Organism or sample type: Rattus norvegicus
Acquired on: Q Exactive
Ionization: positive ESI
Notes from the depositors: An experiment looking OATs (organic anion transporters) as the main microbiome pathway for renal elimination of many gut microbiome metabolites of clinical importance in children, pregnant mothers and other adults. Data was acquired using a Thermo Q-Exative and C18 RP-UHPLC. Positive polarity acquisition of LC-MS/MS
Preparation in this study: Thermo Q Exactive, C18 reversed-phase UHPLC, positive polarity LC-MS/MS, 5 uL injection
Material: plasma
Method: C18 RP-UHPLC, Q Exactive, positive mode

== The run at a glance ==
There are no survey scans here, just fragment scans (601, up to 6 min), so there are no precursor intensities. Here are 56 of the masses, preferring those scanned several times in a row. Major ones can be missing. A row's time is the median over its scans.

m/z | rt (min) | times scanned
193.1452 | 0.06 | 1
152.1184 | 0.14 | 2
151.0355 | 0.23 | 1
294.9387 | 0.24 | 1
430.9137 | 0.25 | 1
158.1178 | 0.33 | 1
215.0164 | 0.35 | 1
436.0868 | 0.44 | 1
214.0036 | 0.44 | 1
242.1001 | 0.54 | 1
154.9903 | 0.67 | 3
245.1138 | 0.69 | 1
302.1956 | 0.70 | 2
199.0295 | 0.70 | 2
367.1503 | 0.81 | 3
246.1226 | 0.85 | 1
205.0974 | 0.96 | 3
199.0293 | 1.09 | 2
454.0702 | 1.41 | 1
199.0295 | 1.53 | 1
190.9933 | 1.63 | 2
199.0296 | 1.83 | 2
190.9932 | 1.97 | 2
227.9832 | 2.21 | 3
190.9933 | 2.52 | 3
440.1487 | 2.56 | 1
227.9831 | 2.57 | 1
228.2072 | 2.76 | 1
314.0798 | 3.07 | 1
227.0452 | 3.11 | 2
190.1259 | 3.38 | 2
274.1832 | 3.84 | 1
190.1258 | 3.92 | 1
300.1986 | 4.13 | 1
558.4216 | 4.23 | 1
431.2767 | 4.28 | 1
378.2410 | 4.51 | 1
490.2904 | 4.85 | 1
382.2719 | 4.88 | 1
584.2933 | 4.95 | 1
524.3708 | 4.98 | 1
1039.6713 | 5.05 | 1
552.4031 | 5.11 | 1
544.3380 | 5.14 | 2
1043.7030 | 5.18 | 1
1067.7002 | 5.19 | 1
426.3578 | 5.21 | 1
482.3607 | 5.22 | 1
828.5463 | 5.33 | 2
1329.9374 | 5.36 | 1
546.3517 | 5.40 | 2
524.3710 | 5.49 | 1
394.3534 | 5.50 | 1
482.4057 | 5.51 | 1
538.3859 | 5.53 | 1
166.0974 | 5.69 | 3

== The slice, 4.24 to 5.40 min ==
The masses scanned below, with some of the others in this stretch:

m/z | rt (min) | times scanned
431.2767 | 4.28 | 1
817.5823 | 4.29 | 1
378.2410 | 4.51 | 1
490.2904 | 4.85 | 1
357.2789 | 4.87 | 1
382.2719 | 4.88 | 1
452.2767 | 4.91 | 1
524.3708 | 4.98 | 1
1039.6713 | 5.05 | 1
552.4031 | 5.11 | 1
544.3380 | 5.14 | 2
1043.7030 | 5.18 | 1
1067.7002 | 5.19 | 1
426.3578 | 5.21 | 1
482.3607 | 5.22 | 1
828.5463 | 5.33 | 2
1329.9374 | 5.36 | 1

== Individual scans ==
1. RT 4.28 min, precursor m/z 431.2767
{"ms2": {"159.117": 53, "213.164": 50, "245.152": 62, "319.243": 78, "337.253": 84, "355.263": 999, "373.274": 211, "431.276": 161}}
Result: C24H40O5, [M+Na]+: cholic acid or an isomer (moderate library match). CC(CCC(=O)O)C1CCC2C3C(O)CC4CC(O)CCC4(C)C3CC(O)C12C.
Assigned peaks:
  431.276 = precursor
  373.274 = C24H37O3+
  355.263 = C24H35O2+
  337.253 = C24H33O+
  245.152 = C14H22NaO2+
  213.164 = C16H21+
  159.117 = C12H15+

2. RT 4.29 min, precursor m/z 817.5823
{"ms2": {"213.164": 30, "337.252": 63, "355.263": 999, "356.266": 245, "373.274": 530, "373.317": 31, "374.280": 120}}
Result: Elutes with scan 1, and together they fit one molecule, C24H40O5, as [M+Na]+ there and [2M+H]+ here. That would make the ion C48H81O10+.
Assigned peaks:
  373.274 = C24H37O3+
  355.263 = C24H35O2+
  337.252 = C24H33O+

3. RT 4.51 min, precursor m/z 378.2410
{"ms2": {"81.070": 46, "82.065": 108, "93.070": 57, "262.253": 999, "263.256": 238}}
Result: Ion formula C18H37NO5P+; adduct and structure open.

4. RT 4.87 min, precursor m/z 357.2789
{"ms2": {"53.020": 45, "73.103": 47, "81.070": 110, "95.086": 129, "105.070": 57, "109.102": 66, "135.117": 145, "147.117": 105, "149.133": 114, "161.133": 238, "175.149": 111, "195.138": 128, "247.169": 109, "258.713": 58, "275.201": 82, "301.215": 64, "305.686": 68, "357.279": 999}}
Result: Ion formula C24H37O2+; adduct and structure open. (p = 1.00).
Assigned peaks:
  357.279 = precursor
  301.215 = C20H29O2+
  275.201 = C18H27O2+
  247.169 = C16H23O2+
  195.138 = C12H19O2+
  175.149 = C13H19+
  161.133 = C12H17+
  149.133 = C11H17+
  147.117 = C11H15+
  135.117 = C10H15+
  109.102 = C8H13+
  105.070 = C8H9+
  95.086 = C7H11+
  81.070 = C6H9+

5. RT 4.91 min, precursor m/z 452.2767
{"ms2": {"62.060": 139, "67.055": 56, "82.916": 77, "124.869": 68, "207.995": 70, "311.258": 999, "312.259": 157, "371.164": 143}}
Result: [M+H]+ of LPE 16:1, C21H42NO7P (rule-based lipid annotation).
Assigned peaks:
  311.258 = C19H35O3+
  67.055 = C5H7+
  62.060 = C2H8NO+

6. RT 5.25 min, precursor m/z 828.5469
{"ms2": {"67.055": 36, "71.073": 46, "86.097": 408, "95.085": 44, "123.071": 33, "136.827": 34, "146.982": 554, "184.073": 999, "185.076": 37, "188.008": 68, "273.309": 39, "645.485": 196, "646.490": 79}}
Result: Best ion formula, uncertain: C46H80NNaO8P+. (p = 0.63).
Assigned peaks:
  188.008 = C4H8NNaO4P+
  146.982 = C2H5NaO4P+
  95.085 = C7H11+
  86.097 = C5H12N+

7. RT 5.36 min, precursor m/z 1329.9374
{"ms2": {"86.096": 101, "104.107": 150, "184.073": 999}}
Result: By mass alone: 104.107 C5H14NO+, 86.096 C5H12N+. Possible markers: 104.107 (choline).

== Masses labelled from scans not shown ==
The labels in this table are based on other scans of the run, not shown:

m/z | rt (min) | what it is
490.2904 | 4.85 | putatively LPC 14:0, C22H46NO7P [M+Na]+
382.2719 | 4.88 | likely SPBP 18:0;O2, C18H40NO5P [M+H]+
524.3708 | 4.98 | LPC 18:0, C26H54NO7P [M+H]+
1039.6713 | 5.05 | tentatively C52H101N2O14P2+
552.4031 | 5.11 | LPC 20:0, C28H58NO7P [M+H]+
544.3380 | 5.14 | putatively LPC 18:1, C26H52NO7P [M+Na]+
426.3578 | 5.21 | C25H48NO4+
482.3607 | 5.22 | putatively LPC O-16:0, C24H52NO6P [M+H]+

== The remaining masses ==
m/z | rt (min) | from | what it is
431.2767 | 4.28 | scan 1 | tentatively cholic acid or an isomer, C24H40O5 [M+Na]+
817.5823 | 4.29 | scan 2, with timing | probably [2M+H]+ of the molecule that gives 431.2767 (tentatively cholic acid or an isomer)
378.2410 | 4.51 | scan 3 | probably C18H37NO5P+
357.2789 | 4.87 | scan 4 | C24H37O2+
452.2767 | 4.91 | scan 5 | LPE 16:1, C21H42NO7P [M+H]+
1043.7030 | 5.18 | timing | probably [2M+H]+ of the molecule that gives 544.3380 (putatively LPC 18:1)
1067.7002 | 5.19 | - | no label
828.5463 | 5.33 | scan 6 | tentatively C46H80NNaO8P+
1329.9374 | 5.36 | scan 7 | no label

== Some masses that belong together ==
- At 4.28 min, 2 masses probably come from one molecule, tentatively cholic acid or an isomer (C24H40O5): 431.2767 [M+Na]+ and 817.5823 [2M+H]+.
- At 5.14 min, 2 masses probably come from one molecule, putatively LPC 18:1 (C26H52NO7P): 544.3380 [M+Na]+ and 1043.7030 [2M+H]+.